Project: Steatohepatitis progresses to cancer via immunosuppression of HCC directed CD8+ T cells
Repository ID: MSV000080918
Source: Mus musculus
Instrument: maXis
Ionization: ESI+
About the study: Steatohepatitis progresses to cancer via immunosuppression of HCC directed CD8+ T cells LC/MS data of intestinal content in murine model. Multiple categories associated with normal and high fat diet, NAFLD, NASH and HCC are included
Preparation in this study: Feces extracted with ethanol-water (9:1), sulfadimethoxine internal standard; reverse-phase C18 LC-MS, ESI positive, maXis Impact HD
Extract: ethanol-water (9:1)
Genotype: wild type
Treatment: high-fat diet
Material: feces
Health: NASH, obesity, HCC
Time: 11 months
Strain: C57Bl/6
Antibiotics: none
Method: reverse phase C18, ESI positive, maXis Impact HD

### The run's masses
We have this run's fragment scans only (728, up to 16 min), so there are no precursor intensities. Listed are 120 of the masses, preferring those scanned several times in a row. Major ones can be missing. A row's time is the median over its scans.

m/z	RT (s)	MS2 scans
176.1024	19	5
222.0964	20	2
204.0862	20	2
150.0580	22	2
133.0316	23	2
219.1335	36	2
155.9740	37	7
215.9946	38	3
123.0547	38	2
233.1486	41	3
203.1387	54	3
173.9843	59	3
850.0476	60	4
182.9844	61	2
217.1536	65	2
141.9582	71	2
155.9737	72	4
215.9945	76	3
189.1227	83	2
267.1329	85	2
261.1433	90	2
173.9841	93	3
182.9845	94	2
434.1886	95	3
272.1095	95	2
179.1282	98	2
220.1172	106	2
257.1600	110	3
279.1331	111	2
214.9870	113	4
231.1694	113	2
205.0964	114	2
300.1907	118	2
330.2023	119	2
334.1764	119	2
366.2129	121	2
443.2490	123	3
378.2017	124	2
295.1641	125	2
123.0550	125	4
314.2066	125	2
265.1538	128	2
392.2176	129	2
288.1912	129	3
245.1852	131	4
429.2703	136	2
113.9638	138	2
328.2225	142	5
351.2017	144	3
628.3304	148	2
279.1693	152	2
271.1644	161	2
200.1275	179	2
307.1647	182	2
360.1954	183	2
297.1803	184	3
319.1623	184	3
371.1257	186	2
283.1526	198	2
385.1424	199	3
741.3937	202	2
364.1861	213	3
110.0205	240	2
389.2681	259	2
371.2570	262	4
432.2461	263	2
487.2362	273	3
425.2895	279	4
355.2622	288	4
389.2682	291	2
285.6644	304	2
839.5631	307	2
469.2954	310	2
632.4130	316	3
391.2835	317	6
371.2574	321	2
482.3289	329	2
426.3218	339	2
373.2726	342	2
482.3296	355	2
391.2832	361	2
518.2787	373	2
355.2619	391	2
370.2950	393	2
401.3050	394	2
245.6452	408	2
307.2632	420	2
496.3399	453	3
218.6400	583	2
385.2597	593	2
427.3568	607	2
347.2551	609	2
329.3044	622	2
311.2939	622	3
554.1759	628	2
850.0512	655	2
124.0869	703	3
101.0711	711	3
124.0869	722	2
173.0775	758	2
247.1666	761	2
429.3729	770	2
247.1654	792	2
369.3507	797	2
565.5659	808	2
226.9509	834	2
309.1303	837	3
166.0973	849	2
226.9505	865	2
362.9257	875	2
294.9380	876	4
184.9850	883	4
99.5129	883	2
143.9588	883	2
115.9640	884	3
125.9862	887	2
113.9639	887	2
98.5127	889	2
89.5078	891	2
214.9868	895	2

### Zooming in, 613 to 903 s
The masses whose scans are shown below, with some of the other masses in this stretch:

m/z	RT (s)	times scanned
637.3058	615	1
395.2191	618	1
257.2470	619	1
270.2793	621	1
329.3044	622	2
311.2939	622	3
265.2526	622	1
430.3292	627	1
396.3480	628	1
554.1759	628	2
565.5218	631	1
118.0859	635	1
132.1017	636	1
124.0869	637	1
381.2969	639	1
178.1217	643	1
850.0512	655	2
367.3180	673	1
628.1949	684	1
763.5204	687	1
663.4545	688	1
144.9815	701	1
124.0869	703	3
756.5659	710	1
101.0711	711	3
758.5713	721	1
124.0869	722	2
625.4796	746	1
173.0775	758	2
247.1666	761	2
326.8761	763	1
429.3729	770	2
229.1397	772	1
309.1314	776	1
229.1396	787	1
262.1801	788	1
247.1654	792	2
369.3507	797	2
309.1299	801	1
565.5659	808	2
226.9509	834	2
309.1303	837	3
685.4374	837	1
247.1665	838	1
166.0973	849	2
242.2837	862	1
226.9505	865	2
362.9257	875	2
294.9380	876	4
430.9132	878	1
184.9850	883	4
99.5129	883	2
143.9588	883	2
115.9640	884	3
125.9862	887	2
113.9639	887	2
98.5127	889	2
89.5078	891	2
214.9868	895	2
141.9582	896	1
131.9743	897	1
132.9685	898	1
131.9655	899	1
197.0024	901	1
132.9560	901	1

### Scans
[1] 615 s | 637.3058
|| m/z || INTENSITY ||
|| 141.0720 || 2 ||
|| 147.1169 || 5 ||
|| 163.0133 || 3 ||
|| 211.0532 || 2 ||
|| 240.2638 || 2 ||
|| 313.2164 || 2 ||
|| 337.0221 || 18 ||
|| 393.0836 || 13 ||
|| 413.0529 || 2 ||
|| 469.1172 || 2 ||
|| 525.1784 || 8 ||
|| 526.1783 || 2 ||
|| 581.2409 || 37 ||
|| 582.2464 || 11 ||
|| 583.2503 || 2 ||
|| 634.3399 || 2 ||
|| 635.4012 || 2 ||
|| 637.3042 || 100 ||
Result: Tentative composition C33H51O8P2+.
Fragment ions: m/z 147.1169 C11H15+ | m/z 313.2164 C21H29O2+ | m/z 337.0221 C11H15O8P2+ | m/z 393.0836 C15H23O8P2+ | m/z 413.0529 C17H19O8P2+ | m/z 469.1172 C21H27O8P2+ | m/z 525.1784 C25H35O8P2+ | m/z 581.2409 C29H43O8P2+ loss of C4H8 | m/z 637.3042 precursor
Possible structures for C33H50O8P2 [M+H]+ (probability): CC(C)(C)c1ccc(OP2(=O)OCC3(CO2)COP(=O)(Oc2ccc(C(C)(C)C)cc2C(C)(C)C)OC3)c(C(C)(C)C)c1 (47%) | none of these (53%)

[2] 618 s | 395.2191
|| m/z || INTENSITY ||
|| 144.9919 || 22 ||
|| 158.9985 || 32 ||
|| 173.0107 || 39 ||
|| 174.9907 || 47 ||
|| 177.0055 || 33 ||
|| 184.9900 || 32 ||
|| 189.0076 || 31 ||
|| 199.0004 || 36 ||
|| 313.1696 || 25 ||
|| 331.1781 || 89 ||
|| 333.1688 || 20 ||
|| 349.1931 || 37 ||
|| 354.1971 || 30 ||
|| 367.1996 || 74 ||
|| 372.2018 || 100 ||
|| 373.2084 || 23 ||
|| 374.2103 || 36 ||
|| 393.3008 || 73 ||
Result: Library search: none. No confident formula.

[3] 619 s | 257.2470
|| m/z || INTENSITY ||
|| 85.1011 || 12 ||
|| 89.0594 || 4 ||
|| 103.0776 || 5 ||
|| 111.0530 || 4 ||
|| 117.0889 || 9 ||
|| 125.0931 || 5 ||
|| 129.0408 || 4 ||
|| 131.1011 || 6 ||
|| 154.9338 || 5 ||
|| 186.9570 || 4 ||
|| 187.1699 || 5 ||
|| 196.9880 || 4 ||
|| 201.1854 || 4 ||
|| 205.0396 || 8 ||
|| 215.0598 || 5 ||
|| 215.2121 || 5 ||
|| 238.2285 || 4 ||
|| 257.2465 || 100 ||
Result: Tentative composition C16H33O2+.

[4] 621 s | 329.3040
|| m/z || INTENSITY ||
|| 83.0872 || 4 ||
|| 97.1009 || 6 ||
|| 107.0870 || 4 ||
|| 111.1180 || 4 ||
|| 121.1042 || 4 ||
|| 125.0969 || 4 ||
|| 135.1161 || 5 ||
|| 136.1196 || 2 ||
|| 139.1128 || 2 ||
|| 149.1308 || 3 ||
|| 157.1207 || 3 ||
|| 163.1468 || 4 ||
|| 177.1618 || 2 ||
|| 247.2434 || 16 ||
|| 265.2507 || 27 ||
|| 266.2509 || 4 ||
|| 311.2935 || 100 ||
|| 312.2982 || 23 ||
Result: Ion formula C20H41O3+; adduct and structure open. A better scan would help confirm this.
Fragment ions: m/z 97.1009 C7H13+ | m/z 125.0969 C8H13O+ | m/z 135.1161 C10H15+ | m/z 265.2507 C18H33O+ | m/z 311.2935 C20H39O2+ loss of H2O

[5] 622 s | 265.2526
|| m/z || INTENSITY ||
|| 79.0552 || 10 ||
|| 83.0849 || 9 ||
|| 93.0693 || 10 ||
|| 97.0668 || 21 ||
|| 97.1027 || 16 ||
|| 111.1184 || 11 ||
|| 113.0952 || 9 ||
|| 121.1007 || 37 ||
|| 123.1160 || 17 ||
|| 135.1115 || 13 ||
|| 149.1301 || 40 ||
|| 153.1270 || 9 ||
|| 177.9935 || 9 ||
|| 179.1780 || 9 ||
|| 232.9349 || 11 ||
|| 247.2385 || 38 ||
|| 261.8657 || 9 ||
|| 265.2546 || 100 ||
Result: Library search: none. No confident formula. Small ions: 123.1160 C9H15+, 121.1007 C9H13+, 93.0693 C7H9+, 83.0849 C6H11+.

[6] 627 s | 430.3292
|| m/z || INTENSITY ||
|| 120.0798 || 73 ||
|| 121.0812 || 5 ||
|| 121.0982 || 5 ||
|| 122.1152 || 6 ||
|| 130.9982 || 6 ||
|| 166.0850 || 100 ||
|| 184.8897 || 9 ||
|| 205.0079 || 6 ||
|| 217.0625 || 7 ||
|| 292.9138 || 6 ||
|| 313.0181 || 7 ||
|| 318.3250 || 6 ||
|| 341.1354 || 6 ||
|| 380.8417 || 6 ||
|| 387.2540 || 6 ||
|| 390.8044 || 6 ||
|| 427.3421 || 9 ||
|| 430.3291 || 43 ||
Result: Ion formula C27H44NO3+; adduct and structure open.

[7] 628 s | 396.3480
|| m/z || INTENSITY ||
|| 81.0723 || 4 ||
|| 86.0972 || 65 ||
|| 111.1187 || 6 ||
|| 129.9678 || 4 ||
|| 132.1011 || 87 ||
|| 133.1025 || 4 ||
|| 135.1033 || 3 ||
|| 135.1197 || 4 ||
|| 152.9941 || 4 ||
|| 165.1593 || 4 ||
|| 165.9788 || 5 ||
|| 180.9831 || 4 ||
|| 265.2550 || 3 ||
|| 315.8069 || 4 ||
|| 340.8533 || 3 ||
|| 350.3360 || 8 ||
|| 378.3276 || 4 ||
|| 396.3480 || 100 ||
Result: A weak lead: FA 18:1 amide of leucine, C24H45NO3, [M+H]+. A better scan would help confirm this.
Fragment ions: m/z 86.0972 C5H12N+ | m/z 132.1011 C6H14NO2+ | m/z 396.3480 precursor

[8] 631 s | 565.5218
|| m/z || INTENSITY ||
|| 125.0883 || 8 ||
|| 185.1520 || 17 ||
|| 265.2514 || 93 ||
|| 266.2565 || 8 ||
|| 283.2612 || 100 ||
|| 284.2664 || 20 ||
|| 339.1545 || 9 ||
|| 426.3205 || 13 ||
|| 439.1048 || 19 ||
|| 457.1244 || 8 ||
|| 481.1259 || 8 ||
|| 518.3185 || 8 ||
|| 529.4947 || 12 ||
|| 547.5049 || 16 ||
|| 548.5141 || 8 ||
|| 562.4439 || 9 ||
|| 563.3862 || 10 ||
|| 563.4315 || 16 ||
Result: Ion formula C36H69O4+; adduct and structure open. A better scan would help confirm this.
Fragment ions: m/z 265.2514 C18H33O+ | m/z 283.2612 C18H35O2+ | m/z 529.4947 C36H65O2+ loss of 2 H2O | m/z 547.5049 C36H67O3+ loss of H2O

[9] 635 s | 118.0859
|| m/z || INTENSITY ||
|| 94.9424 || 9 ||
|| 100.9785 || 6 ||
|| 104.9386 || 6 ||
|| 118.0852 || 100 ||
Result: Ion formula C5H12NO2+; adduct and structure open.

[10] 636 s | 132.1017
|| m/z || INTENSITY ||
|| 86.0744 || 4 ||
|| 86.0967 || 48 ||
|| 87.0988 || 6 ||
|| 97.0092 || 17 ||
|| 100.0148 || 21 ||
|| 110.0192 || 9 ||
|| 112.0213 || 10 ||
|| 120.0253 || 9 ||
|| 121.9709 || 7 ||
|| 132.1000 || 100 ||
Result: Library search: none. No confident formula. Neutral losses: CH2O2 to 86.0967. Small ions: 86.0967 C5H12N+. Often a marker: 86.0967 (leucine or isoleucine immonium); isomers are possible.

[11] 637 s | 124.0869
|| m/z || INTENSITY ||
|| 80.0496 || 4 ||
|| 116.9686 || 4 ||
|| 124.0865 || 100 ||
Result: Ion C6H10N3+, likely [M+H]+ of C6H9N3; structure open.

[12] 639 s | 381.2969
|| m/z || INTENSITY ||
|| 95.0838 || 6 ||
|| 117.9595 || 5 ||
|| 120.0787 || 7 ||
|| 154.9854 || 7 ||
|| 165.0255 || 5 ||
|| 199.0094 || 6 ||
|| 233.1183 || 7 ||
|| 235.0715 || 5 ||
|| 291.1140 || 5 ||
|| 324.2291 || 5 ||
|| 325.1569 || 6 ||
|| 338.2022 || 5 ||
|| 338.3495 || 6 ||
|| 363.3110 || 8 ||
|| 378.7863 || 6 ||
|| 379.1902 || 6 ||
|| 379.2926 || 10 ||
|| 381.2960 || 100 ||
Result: Tentative composition C21H42NaO4+. A better scan would help confirm this.

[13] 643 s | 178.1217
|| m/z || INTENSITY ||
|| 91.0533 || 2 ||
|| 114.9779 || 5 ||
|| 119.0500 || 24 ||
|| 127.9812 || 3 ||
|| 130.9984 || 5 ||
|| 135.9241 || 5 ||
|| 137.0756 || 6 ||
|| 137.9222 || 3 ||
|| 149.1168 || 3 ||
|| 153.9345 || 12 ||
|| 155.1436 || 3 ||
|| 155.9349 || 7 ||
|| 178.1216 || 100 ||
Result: Ion formula C11H16NO+; adduct and structure open. A better scan would help confirm this.

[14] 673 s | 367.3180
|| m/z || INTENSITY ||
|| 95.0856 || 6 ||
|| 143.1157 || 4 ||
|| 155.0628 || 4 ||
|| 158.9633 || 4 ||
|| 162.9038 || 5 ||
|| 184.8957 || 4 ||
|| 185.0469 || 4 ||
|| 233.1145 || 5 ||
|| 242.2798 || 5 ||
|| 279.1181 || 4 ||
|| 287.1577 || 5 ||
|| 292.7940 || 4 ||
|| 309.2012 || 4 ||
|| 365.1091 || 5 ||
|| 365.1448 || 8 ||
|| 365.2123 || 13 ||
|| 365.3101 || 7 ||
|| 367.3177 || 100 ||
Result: Tentative composition C21H44NaO3+. A better scan would help confirm this.

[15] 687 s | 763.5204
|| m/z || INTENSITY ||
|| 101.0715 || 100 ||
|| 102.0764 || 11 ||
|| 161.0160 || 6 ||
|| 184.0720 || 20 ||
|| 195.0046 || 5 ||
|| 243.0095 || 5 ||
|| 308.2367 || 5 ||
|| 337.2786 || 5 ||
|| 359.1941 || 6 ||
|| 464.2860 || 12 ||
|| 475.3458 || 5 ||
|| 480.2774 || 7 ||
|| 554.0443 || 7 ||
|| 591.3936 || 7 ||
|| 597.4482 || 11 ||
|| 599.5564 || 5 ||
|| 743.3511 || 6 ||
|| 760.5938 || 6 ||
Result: A weak lead: PS 33:2, C39H72NO10P, [M+NH4]+.
Fragment ions: m/z 101.0715 C4H9N2O+ | m/z 308.2367 C22H30N+

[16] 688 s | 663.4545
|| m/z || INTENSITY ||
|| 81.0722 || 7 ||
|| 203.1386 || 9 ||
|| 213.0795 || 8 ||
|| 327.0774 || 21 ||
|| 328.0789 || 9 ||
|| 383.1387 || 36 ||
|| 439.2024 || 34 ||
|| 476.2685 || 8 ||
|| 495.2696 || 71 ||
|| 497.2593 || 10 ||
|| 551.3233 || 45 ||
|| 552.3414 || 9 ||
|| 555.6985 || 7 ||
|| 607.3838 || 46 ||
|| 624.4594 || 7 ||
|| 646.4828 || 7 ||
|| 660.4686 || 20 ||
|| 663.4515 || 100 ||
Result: Ion formula C42H64O4P+; adduct and structure open.

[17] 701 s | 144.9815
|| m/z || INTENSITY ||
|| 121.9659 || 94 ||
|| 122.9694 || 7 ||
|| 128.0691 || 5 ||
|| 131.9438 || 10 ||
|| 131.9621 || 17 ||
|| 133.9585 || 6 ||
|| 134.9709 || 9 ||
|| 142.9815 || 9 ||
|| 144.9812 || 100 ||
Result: Likely inorganic or metal-containing ion.

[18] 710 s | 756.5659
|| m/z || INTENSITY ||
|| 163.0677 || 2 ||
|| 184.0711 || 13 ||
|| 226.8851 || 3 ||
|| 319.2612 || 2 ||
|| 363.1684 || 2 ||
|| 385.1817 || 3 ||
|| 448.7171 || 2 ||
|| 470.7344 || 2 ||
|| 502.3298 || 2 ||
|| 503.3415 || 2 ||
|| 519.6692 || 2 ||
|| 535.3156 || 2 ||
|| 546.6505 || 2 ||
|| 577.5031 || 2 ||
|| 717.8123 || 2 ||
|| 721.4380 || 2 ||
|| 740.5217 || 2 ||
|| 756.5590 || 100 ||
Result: Tentative composition C41H79N3O7P+. A better scan would help confirm this.

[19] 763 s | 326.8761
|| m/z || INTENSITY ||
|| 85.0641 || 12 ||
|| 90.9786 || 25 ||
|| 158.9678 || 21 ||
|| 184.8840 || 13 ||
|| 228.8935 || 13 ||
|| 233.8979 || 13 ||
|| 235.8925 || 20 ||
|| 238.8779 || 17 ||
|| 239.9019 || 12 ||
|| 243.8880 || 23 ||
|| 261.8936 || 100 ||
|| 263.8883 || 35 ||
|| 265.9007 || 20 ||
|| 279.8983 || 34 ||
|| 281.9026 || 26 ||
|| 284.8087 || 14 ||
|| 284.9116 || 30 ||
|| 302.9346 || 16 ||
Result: Likely inorganic or metal-containing ion.

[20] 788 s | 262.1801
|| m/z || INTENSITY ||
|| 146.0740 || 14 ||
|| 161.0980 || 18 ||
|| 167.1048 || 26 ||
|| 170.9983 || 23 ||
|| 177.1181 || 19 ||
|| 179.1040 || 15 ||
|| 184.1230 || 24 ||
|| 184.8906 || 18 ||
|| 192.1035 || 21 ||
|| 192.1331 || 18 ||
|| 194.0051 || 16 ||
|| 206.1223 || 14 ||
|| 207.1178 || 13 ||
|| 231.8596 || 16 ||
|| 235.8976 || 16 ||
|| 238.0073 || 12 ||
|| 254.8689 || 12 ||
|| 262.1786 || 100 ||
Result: Tentative composition C16H24NO2+. A better scan would help confirm this.

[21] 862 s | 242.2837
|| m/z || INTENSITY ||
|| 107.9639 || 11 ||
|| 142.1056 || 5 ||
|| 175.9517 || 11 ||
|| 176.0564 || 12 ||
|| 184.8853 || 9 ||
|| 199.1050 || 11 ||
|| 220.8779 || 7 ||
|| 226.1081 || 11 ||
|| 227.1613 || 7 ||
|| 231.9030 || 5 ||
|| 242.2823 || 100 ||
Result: Tentative composition C16H36N+.

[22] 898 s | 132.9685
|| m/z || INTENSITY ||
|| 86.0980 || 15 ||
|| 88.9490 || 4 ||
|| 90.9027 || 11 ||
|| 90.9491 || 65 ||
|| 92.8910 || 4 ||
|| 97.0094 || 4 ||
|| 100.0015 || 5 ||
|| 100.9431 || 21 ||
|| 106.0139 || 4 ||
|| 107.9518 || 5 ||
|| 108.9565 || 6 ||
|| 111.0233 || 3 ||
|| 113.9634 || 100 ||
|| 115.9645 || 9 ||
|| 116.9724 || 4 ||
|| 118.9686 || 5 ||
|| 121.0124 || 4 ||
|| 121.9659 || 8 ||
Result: Likely inorganic or metal-containing ion.

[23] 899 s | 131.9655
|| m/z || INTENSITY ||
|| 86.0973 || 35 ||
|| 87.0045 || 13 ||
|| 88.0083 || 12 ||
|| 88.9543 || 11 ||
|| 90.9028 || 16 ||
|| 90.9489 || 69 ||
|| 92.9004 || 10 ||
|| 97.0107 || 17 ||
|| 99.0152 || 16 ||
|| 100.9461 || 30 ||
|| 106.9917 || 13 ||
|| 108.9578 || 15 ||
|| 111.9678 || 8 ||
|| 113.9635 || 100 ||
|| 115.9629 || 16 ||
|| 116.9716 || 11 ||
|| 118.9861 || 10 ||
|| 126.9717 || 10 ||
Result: Likely inorganic or metal-containing ion.

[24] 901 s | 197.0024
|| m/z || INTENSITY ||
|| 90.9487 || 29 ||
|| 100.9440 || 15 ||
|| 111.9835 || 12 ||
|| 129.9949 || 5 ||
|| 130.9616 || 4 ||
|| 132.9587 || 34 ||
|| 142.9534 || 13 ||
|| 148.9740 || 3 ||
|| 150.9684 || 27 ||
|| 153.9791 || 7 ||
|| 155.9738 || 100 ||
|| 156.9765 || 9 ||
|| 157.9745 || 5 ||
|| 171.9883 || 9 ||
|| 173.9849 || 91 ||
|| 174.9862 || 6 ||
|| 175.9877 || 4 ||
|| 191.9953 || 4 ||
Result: Likely inorganic or metal-containing ion.

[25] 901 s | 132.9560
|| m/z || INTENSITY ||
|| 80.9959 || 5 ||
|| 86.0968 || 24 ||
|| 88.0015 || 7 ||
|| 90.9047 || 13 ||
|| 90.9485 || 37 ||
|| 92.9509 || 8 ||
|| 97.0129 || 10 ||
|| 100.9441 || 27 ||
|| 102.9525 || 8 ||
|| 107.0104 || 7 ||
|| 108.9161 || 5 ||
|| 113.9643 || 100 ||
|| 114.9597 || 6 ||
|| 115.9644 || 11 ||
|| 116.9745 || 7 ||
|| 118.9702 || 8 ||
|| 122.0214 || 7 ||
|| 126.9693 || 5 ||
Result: Likely inorganic or metal-containing ion.

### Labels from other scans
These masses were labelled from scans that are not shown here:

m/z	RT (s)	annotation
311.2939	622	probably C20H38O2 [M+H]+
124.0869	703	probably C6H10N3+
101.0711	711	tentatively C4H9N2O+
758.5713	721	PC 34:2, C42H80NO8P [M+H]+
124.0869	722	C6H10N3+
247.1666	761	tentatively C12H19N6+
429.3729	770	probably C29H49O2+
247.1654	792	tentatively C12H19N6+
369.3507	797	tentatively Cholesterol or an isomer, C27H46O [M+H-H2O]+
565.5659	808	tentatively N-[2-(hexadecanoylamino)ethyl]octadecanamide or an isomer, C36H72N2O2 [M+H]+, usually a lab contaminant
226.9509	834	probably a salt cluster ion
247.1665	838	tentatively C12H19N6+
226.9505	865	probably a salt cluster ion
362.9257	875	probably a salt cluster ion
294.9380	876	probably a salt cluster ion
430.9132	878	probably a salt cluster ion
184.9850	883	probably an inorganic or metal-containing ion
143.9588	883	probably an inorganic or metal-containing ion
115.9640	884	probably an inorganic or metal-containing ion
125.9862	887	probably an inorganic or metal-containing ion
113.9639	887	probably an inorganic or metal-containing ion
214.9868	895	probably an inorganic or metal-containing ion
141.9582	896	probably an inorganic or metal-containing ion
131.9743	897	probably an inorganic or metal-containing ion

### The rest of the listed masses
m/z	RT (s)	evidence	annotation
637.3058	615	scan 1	tentatively C33H51O8P2+
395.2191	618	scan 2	unlabelled
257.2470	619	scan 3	tentatively C16H33O2+
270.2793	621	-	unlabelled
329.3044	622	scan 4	probably C20H41O3+
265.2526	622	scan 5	unlabelled
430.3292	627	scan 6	probably C27H44NO3+
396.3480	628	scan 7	tentatively FA 18:1 amide of leucine, C24H45NO3 [M+H]+
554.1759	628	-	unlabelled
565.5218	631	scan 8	probably C36H69O4+
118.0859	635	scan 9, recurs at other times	probably C5H12NO2+ (perhaps background, or a peak's tail)
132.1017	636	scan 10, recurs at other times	unlabelled (perhaps background, or a peak's tail)
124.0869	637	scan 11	probably C6H9N3 [M+H]+
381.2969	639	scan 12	tentatively C21H42NaO4+
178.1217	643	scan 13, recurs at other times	probably C11H16NO+ (perhaps background, or a peak's tail)
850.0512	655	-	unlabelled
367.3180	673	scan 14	tentatively C21H44NaO3+
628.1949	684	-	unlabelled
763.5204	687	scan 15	tentatively PS 33:2, C39H72NO10P [M+NH4]+
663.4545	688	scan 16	probably C42H64O4P+
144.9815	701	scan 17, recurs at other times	probably an inorganic or metal-containing ion (perhaps background, or a peak's tail)
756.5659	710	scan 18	tentatively C41H79N3O7P+
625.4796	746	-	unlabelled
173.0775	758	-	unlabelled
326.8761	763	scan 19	probably an inorganic or metal-containing ion
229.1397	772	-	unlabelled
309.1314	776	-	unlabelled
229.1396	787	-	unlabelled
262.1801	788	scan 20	tentatively C16H24NO2+
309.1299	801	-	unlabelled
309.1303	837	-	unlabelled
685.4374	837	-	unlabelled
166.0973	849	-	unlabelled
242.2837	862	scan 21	tentatively C16H36N+
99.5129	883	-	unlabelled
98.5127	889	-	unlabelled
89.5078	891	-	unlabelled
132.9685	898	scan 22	probably an inorganic or metal-containing ion
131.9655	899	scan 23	probably an inorganic or metal-containing ion
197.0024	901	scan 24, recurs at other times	probably an inorganic or metal-containing ion (perhaps background, or a peak's tail)
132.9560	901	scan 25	probably an inorganic or metal-containing ion